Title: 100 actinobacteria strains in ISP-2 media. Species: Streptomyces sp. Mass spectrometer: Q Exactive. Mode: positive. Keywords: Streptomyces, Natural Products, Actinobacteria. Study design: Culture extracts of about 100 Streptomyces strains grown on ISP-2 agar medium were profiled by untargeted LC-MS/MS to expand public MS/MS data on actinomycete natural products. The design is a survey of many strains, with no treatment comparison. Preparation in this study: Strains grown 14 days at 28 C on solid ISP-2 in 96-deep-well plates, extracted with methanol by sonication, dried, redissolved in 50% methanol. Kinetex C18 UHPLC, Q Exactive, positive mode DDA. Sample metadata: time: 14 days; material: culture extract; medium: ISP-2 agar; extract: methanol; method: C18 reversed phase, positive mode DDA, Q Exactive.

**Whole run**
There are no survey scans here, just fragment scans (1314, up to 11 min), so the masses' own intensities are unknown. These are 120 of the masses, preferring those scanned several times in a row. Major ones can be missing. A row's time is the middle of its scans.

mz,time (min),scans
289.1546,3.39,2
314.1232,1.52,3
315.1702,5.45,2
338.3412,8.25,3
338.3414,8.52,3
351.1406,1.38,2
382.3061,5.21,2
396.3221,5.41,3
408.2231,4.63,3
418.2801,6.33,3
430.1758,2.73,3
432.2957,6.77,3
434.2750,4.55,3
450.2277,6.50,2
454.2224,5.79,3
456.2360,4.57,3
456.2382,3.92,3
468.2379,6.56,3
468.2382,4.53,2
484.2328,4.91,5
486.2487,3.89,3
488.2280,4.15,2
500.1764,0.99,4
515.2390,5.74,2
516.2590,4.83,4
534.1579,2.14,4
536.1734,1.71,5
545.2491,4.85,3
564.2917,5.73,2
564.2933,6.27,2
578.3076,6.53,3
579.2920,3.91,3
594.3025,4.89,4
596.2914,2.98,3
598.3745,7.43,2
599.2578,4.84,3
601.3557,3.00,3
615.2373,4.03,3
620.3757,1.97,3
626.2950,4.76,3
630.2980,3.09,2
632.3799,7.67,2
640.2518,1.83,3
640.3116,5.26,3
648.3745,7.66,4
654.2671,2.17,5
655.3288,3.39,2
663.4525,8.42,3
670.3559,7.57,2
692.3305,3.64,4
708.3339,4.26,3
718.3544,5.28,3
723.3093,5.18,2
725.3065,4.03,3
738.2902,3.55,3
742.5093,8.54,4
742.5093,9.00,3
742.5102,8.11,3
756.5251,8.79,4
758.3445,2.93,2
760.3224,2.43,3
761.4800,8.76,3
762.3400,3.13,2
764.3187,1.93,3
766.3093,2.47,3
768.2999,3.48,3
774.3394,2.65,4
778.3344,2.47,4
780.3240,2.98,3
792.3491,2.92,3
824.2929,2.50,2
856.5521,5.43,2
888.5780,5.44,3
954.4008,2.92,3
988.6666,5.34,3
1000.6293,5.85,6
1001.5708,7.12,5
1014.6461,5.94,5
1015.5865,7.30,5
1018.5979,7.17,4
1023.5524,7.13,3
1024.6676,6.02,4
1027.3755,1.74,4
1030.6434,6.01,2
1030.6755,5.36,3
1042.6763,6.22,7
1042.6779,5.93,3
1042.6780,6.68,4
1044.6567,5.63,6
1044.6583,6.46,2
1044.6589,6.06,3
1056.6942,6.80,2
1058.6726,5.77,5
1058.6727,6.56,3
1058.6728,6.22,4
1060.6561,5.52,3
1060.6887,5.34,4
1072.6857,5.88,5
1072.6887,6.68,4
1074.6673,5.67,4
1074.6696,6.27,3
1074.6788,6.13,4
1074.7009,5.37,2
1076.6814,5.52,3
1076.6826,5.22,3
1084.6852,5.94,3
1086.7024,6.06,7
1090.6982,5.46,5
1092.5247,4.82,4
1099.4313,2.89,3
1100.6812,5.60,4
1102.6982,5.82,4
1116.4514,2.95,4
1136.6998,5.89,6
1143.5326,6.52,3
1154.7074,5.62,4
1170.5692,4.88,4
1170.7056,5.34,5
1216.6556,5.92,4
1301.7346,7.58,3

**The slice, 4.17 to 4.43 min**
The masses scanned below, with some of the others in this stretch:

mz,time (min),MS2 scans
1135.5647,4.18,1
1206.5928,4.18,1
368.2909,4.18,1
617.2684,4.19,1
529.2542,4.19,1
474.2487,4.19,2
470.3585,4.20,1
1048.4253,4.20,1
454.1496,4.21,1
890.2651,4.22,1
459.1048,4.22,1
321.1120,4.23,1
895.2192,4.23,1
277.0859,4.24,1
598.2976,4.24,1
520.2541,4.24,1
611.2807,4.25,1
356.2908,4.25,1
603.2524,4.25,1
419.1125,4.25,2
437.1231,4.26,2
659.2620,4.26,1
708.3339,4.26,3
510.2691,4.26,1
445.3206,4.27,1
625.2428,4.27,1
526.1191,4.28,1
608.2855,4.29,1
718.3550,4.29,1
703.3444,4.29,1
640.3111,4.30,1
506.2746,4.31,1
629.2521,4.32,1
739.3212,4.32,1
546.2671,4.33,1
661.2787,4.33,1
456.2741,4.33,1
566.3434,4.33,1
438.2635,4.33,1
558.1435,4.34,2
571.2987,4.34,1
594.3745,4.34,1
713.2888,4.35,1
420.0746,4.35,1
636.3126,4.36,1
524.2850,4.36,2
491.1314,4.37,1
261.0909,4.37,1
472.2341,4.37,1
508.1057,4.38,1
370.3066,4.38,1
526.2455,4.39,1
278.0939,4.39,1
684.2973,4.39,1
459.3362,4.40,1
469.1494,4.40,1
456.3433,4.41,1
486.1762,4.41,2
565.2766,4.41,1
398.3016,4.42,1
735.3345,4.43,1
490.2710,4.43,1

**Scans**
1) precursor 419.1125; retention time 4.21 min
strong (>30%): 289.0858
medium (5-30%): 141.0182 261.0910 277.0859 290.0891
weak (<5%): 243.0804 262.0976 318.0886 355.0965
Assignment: Best ion formula, uncertain: C24H19O7+. Another ion of the same compound would help confirm this.
Peaks: 289.0858 C19H13O3+ (C5H6O4 lost); 277.0859 C18H13O3+ (C6H6O4 lost); 261.0910 C18H13O2+ (C6H6O5 lost); 141.0182 C6H5O4+

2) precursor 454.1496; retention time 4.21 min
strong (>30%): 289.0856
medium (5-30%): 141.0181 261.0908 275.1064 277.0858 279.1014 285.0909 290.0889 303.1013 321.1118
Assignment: Likely formula C24H20O8 ([M+NH4]+, ion C24H24NO8+).
Candidates for C24H20O8 [M+NH4]+, with the chance of each: 0.08 Terfestatin C, O=C(O)C1=CC(O)C(O)C(Oc2c(-c3ccccc3)cc(O)c(-c3ccccc3)c2O)O1; 0.04 O=C(O)C1=CC(O)C(O)C(Oc2cc(-c3ccccc3)c(O)c(O)c2-c2ccccc2)O1 (in silico); 0.88 not listed
Peaks: 321.1118 C20H17O4+ (C4H7NO4 lost); 303.1013 C20H15O3+ (C4H9NO5 lost); 289.0856 C19H13O3+ (C5H11NO5 lost); 285.0909 C20H13O2+ (C4H11NO6 lost); 279.1014 C18H15O3+ (C6H9NO5 lost); 277.0858 C18H13O3+ (C6H11NO5 lost); 275.1064 C19H15O2+ (C5H9NO6 lost); 261.0908 C18H13O2+ (C6H11NO6 lost); 141.0181 C6H5O4+

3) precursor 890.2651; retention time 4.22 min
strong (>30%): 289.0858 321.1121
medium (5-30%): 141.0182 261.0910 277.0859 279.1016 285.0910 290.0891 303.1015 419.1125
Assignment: Comes out with scan 2, and together they fit one molecule, C24H20O8, as [M+NH4]+ there and [2M+NH4]+ here. So this ion is probably C48H44NO16+.
Peaks: 419.1125 C24H19O7+; 321.1121 C20H17O4+; 303.1015 C20H15O3+; 289.0858 C19H13O3+; 285.0910 C20H13O2+; 279.1016 C18H15O3+; 277.0859 C18H13O3+; 261.0910 C18H13O2+; 141.0182 C6H5O4+

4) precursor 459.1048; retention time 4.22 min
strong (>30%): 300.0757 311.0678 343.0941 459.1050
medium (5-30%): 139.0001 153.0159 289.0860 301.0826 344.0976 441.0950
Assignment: Appears at about the same time as scan 2, and the two masses fit one molecule, C24H20O8, as [M+NH4]+ there and [M+Na]+ here. So this ion is probably C24H20NaO8+.
Peaks: 459.1050 C24H20NaO8+ precursor; 441.0950 C24H18NaO7+ (H2O lost); 343.0941 C20H16NaO4+ (C4H4O4 lost); 311.0678 C19H12NaO3+ (C5H8O5 lost); 301.0826 C18H14NaO3+ (C6H6O5 lost); 300.0757 C18H13NaO3+•; 289.0860 C19H13O3+ (C5H7NaO5 lost); 153.0159 C5H6NaO4+; 139.0001 C4H4NaO4+

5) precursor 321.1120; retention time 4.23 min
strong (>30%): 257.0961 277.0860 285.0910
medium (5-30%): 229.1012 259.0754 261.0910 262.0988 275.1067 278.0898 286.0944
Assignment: Composition C20H17O4+; not identified further.
Peaks: 285.0910 C20H13O2+ (2 H2O lost); 277.0860 C18H13O3+ (C2H4O lost); 275.1067 C19H15O2+ (CH2O2 lost); 262.0988 C18H14O2+•; 261.0910 C18H13O2+ (C2H4O2 lost); 259.0754 C18H11O2+ (C2H6O2 lost); 257.0961 C19H13O+ (CH2O2 + H2O lost); 229.1012 C18H13+ (C2H4O4 lost)

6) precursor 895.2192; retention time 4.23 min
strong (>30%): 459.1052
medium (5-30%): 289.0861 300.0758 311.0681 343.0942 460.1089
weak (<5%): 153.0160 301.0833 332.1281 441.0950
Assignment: Appears at about the same time as scan 2, and together they fit one molecule, C24H20O8, as [M+NH4]+ there and [2M+Na]+ here. The ion is then C48H40NaO16+.
Peaks: 343.0942 C20H16NaO4+; 311.0681 C19H12NaO3+; 301.0833 C18H14NaO3+; 289.0861 C19H13O3+

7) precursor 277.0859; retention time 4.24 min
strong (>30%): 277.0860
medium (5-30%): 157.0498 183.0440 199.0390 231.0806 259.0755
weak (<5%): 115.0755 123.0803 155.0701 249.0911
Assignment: Likely formula C18H12O3 ([M+H]+, ion C18H13O3+).
Peaks: 277.0860 C18H13O3+ precursor; 259.0755 C18H11O2+ (H2O lost); 249.0911 C17H13O2+ (CO lost); 231.0806 C17H11O+ (CH2O2 lost); 199.0390 C12H7O3+ (C6H6 lost); 183.0440 C12H7O2+ (C6H6O lost)

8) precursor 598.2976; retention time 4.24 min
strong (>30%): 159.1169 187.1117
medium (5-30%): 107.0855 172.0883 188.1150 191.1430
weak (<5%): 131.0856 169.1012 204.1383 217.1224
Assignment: Low-mass fragments fit 159.1169 C12H15+, 107.0855 C8H11+. Ranked ion formulas (unconfirmed): C28H44N3O11+, score 0.08.

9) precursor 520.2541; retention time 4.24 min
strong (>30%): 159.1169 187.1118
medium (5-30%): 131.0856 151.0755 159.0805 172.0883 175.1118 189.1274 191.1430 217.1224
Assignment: Composition C27H38NO9+; not identified further.
Peaks: 217.1224 C14H17O2+; 191.1430 C13H19O+; 189.1274 C13H17O+; 187.1118 C13H15O+; 175.1118 C12H15O+; 172.0883 C12H12O+•; 159.1169 C12H15+; 159.0805 C11H11O+; 151.0755 C9H11O2+; 131.0856 C10H11+

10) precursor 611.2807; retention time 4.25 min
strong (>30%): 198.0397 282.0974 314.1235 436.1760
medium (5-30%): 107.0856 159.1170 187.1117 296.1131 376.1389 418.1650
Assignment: Low-mass fragments fit 159.1170 C12H15+, 107.0856 C8H11+.

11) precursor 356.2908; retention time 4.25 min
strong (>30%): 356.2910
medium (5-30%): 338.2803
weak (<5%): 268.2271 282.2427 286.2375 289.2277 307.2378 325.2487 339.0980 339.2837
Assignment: Best ion formula, uncertain: C19H38N3O3+.
Peaks: 356.2910 C19H38N3O3+ precursor; 338.2803 C19H36N3O2+ (H2O lost); 325.2487 C18H33N2O3+ (CH5N lost); 307.2378 C18H31N2O2+; 289.2277 C18H29N2O+; 286.2375 C16H32NO3+ (C3H6N2 lost); 282.2427 C17H32NO2+ (C2H6N2O lost); 268.2271 C16H30NO2+ (C3H8N2O lost)

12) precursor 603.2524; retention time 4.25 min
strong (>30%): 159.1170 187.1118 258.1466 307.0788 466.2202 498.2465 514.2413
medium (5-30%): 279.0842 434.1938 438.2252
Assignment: Low-mass fragments fit 159.1170 C12H15+.

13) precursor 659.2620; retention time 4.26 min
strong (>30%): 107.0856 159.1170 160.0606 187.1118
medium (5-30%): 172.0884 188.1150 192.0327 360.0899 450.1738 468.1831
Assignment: Low-mass fragments fit 159.1170 C12H15+, 107.0856 C8H11+.

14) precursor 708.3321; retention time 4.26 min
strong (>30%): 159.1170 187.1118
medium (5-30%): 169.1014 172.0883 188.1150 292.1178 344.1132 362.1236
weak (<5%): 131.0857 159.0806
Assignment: Low-mass fragments fit 169.1014 C13H13+, 159.1170 C12H15+.

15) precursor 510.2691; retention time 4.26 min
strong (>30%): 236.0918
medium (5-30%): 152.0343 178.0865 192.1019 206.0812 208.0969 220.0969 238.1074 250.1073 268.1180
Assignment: Best ion formula, uncertain: C26H40NO9+.
Peaks: 268.1180 C13H18NO5+; 250.1073 C13H16NO4+; 238.1074 C12H16NO4+; 236.0918 C12H14NO4+; 220.0969 C12H14NO3+; 208.0969 C11H14NO3+; 206.0812 C11H12NO3+; 192.1019 C11H14NO2+; 178.0865 C10H12NO2+; 152.0343 C7H6NO3+

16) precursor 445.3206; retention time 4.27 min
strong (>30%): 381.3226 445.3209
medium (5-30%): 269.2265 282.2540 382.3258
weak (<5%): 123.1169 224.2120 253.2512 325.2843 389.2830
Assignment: Ranked ion formulas (unconfirmed): C22H45N4O3S+, score 0.10.

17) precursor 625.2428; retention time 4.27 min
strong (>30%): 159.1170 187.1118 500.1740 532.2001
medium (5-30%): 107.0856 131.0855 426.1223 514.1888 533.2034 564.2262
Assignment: Tentatively COC1C=CC=C(C)C(=O)NC2=CC(=O)C(OS(C)(=O)=O)=C(CC(C)CC(OC)C(O)C(C)C=C(C)C1OC(N)=O)C2=O or a related isomer (C29H40N2O11S, [M+H]+).
Peaks: 564.2262 C28H38NO9S+ (CH3NO2 lost); 532.2001 C27H34NO8S+ (C2H7NO3 lost); 514.1888 C27H32NO7S+; 500.1740 C26H30NO7S+; 426.1223 C19H24NO8S+ (C10H17NO3 lost); 187.1118 C13H15O+; 159.1170 C12H15+; 131.0855 C10H11+; 107.0856 C8H11+

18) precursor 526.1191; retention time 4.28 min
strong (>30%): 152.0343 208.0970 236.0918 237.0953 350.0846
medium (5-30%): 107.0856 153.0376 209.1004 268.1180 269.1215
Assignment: Best ion formula, uncertain: C26H24NO9S+.
Peaks: 350.0846 C20H16NO3S+ (C6H8O6 lost); 237.0953 C13H17O2S+; 236.0918 C12H14NO4+; 209.1004 C12H17OS+; 208.0970 C11H14NO3+; 152.0343 C7H6NO3+; 107.0856 C8H11+

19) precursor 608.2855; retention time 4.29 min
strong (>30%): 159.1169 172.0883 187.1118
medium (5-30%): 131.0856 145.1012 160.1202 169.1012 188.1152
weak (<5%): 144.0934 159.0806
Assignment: Low-mass fragments fit 169.1012 C13H13+, 159.1169 C12H15+, 145.1012 C11H13+, 131.0856 C10H11+.

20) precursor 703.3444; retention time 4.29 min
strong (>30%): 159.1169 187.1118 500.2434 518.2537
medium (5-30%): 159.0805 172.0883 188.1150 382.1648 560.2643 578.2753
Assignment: Best ion formula, uncertain: C36H51N2O12+.
Peaks: 578.2753 C33H40NO8+; 560.2643 C33H38NO7+; 518.2537 C28H38O9+•; 382.1648 C22H24NO5+; 187.1118 C13H15O+; 172.0883 C12H12O+•; 159.1169 C12H15+; 159.0805 C11H11O+

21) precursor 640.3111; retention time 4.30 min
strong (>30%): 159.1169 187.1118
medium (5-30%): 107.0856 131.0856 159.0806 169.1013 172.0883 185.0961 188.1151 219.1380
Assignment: Low-mass fragments fit 169.1013 C13H13+, 159.1169 C12H15+, 131.0856 C10H11+, 107.0856 C8H11+. Ranked ion formulas (unconfirmed): C35H46NO10+, score 0.33.

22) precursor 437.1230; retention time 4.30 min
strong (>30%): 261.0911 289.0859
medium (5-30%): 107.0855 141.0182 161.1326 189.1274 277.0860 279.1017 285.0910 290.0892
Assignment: Appears at about the same time as scan 2, and together they fit one molecule, C24H20O8, as [M+NH4]+ there and [M+H]+ here. That would make the ion C24H21O8+.
Candidates for C24H20O8 [M+H]+, with the chance of each: 0.08 Terfestatin C, O=C(O)C1=CC(O)C(O)C(Oc2c(-c3ccccc3)cc(O)c(-c3ccccc3)c2O)O1; 0.06 O=C(O)C1=CC(O)C(O)C(Oc2cc(-c3ccccc3)c(O)c(O)c2-c2ccccc2)O1 (in silico); 0.86 not listed
Peaks: 289.0859 C19H13O3+ (C5H8O5 lost); 285.0910 C20H13O2+ (C4H8O6 lost); 279.1017 C18H15O3+ (C6H6O5 lost); 277.0860 C18H13O3+ (C6H8O5 lost); 261.0911 C18H13O2+ (C6H8O6 lost); 141.0182 C6H5O4+; 107.0855 C8H11+

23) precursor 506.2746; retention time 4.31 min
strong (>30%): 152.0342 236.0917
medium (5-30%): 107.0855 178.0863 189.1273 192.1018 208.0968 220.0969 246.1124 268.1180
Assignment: Likely formula C27H39NO8 ([M+H]+, ion C27H40NO8+).
Candidates for C27H39NO8 [M+H]+, with the chance of each: 0.12 COC1CCC=C(C)C(=O)NC2=CC(=O)C(O)=C(CC(C)CC(OC)C(O)C(C)C=C(C)C1O)C2=O (in silico); 0.88 not listed
Peaks: 268.1180 C13H18NO5+; 246.1124 C14H16NO3+; 236.0917 C12H14NO4+; 220.0969 C12H14NO3+; 208.0968 C11H14NO3+; 192.1018 C11H14NO2+; 189.1273 C13H17O+; 178.0863 C10H12NO2+; 152.0342 C7H6NO3+; 107.0855 C8H11+

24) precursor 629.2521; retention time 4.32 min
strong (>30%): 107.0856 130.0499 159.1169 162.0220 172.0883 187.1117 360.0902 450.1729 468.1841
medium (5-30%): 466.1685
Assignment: Low-mass fragments fit 159.1169 C12H15+, 130.0499 C5H8NO3+, 107.0856 C8H11+.

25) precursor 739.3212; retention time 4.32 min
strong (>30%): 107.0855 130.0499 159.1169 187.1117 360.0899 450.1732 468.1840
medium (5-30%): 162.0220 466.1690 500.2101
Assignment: Low-mass fragments fit 159.1169 C12H15+, 130.0499 C5H8NO3+, 107.0855 C8H11+.

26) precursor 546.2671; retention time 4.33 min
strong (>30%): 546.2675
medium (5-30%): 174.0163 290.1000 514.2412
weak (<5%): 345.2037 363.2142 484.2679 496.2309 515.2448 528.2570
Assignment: Likely formula C27H41NO9 ([M+Na]+, ion C27H41NNaO9+).
Peaks: 546.2675 C27H41NNaO9+ precursor; 528.2570 C27H39NNaO8+ (H2O lost); 514.2412 C26H37NNaO8+ (CH4O lost); 484.2679 C26H39NNaO6+ (CH2O3 lost); 363.2142 C19H32NaO5+ (C8H9NO4 lost); 345.2037 C19H30NaO4+; 290.1000 C13H17NNaO5+; 174.0163 C7H5NNaO3+

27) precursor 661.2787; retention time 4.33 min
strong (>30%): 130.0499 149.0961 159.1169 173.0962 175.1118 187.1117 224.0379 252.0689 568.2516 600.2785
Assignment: Low-mass fragments fit 159.1169 C12H15+, 149.0961 C10H13O+, 130.0499 C5H8NO3+. Ranked ion formulas (unconfirmed): C33H45N2O10S+, score 0.11.

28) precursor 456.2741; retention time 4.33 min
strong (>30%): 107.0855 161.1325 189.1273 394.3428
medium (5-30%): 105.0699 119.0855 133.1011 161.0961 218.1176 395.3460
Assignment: Composition C27H38NO5+; not identified further.
Peaks: 218.1176 C13H16NO2+; 189.1273 C13H17O+; 161.1325 C12H17+; 161.0961 C11H13O+; 133.1011 C10H13+; 119.0855 C9H11+; 107.0855 C8H11+; 105.0699 C8H9+

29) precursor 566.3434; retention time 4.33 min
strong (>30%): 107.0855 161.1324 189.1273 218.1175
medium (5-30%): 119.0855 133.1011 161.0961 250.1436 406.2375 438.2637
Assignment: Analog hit: a known compound | COC1CCC=C(C)C(=O)Nc2cc(O)cc(c2)CC(C)CC(OC)C(O)C(C)C=C(C)C1OC(N)=O | [M+NH4]+ | delta +30.0106 | +CH2O. That gives C29H44N2O8 ([M+NH4]+). Treat the relationship as a lead only.
Peaks: 438.2637 C27H36NO4+; 406.2375 C26H32NO3+; 218.1175 C13H16NO2+; 189.1273 C13H17O+; 161.1324 C12H17+; 161.0961 C11H13O+; 133.1011 C10H13+; 119.0855 C9H11+; 107.0855 C8H11+

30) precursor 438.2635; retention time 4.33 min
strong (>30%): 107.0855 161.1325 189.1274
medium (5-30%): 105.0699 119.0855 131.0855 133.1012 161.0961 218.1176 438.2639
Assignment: Composition C27H36NO4+; not identified further.
Peaks: 438.2639 C27H36NO4+ precursor; 218.1176 C13H16NO2+; 189.1274 C13H17O+; 161.1325 C12H17+; 161.0961 C11H13O+; 133.1012 C10H13+; 131.0855 C10H11+; 119.0855 C9H11+; 107.0855 C8H11+; 105.0699 C8H9+

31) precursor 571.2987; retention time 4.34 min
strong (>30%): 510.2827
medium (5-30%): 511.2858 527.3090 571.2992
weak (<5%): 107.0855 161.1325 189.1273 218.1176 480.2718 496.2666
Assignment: Elutes with scan 29, and together they fit one molecule, C29H44N2O8, as [M+NH4]+ there and [M+Na]+ here. Tentatively COC1CCC=C(C)C(=O)Nc2cc(O)c(C)c(c2)C(O)C(C)CC(OC)C(O)C(C)C=C(C)C1OC(N)=O or a related isomer (C29H44N2O8, [M+Na]+).
Peaks: 571.2992 C29H44N2NaO8+ precursor; 527.3090 C28H44N2NaO6+ (CO2 lost); 510.2827 C28H41NNaO6+ (CH3NO2 lost); 189.1273 C13H17O+

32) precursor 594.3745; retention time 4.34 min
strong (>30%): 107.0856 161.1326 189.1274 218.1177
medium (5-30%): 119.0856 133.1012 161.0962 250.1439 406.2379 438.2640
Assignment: Low-mass fragments fit 161.1326 C12H17+, 133.1012 C10H13+, 119.0856 C9H11+, 107.0856 C8H11+.

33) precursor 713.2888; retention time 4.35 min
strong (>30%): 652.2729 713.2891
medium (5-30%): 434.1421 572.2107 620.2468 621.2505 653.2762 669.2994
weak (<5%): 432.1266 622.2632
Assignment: Precursor ion composition C29H50N2O16P+; no structure assigned.
Peaks: 713.2891 C29H50N2O16P+ precursor; 669.2994 C28H50N2O14P+ (CO2 lost); 652.2729 C28H47NO14P+ (CH3NO2 lost); 622.2632 C27H45NO13P+ (C2H5NO3 lost); 620.2468 C27H43NO13P+ (C2H7NO3 lost); 572.2107 C22H39NO14P+ (C7H11NO2 lost); 434.1421 C14H29NO12P+; 432.1266 C14H27NO12P+

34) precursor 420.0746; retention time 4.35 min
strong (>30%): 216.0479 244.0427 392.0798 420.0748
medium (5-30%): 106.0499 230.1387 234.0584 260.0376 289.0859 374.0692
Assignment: Mass differences fit CO to 392.0798, CH2O2 to 374.0692, C6H8O6 to 244.0427. Low-mass fragments fit 106.0499 C3H8NO3+.

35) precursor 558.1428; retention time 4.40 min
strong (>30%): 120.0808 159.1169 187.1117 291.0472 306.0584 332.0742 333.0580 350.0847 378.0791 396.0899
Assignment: Mass differences fit C6H10O5 to 396.0899, C6H12O6 to 378.0791. Low-mass fragments fit 159.1169 C12H15+, 120.0808 C8H10N+.

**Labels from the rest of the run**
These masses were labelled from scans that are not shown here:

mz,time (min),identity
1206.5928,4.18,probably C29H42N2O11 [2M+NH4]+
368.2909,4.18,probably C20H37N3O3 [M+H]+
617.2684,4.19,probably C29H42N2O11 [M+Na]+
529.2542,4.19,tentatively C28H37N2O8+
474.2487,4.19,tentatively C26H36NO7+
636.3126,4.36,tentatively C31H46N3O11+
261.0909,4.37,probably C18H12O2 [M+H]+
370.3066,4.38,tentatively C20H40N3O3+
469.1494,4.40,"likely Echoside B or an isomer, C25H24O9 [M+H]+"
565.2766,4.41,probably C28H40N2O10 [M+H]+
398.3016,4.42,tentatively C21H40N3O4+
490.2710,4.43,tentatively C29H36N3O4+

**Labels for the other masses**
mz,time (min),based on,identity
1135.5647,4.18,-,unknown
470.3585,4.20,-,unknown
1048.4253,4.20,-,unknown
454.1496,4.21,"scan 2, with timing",probably [M+NH4]+ of the molecule that gives 437.1231 (C24H20O8)
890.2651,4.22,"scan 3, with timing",probably [2M+NH4]+ of the molecule that gives 437.1231 (C24H20O8)
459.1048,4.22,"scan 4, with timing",probably [M+Na]+ of the molecule that gives 437.1231 (C24H20O8)
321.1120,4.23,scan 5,C20H17O4+
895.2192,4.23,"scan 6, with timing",probably [2M+Na]+ of the molecule that gives 437.1231 (C24H20O8)
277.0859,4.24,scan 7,probably C18H12O3 [M+H]+
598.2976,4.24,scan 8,unknown
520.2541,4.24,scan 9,C27H38NO9+
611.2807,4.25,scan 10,unknown
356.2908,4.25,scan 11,tentatively C19H38N3O3+
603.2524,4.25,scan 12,unknown
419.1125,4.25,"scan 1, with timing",probably [M+H-H2O]+ of the molecule that gives 437.1231 (C24H20O8)
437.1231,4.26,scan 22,probably C24H20O8 [M+H]+
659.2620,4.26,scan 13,unknown
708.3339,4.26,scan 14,unknown
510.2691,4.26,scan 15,tentatively C26H40NO9+
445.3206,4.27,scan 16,unknown
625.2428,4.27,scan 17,"tentatively COC1C=CC=C(C)C(=O)NC2=CC(=O)C(OS(C)(=O)=O)=C(CC(C)CC(OC)C(O)C(C)C=C(C)C1OC(N)=O)C2=O or an isomer, C29H40N2O11S [M+H]+"
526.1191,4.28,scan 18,tentatively C26H24NO9S+
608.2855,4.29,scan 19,unknown
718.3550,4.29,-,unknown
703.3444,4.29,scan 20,tentatively C36H51N2O12+
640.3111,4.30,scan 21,unknown
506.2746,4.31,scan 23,probably C27H39NO8 [M+H]+
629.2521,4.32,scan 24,unknown
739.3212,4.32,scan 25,unknown
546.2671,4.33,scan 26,probably C27H41NO9 [M+Na]+
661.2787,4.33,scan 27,unknown
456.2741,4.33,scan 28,C27H38NO5+
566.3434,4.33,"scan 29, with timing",probably [M+NH4]+ of the molecule that gives 571.2987 (C29H44N2O8)
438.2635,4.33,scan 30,C27H36NO4+
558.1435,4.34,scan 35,unknown
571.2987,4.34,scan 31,"tentatively COC1CCC=C(C)C(=O)Nc2cc(O)c(C)c(c2)C(O)C(C)CC(OC)C(O)C(C)C=C(C)C1OC(N)=O or an isomer, C29H44N2O8 [M+Na]+"
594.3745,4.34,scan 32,unknown
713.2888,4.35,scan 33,C29H50N2O16P+
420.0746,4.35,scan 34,unknown
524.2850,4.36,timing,probably [M+H]+ of the molecule that gives 546.2671 (C27H41NO9)
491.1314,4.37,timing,probably [M+Na]+ of the molecule that gives 469.1494 (likely Echoside B or an isomer)
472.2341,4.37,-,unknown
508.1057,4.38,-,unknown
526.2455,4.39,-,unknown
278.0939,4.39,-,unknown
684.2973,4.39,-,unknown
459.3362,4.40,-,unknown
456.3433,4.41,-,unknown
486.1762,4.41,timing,probably [M+NH4]+ of the molecule that gives 469.1494 (likely Echoside B or an isomer)
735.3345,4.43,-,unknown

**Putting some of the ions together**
- At 4.26 min, 6 masses probably come from one molecule, C24H20O8: 437.1231 [M+H]+, 459.1048 [M+Na]+, 454.1496 [M+NH4]+, 419.1125 [M+H-H2O]+, 895.2192 [2M+Na]+ and 890.2651 [2M+NH4]+.
- At 4.33 min, 2 masses probably come from one molecule, C27H41NO9: 546.2671 [M+Na]+ and 524.2850 [M+H]+.
- At 4.34 min, 2 masses probably come from one molecule, tentatively COC1CCC=C(C)C(=O)Nc2cc(O)c(C)c(c2)C(O)C(C)CC(OC)C(O)C(C)C=C(C)C1OC(N)=O or an isomer (C29H44N2O8): 571.2987 [M+Na]+ and 566.3434 [M+NH4]+.
- At 4.40 min, 3 masses probably come from one molecule, likely Echoside B or an isomer (C25H24O9): 469.1494 [M+H]+, 491.1314 [M+Na]+ and 486.1762 [M+NH4]+.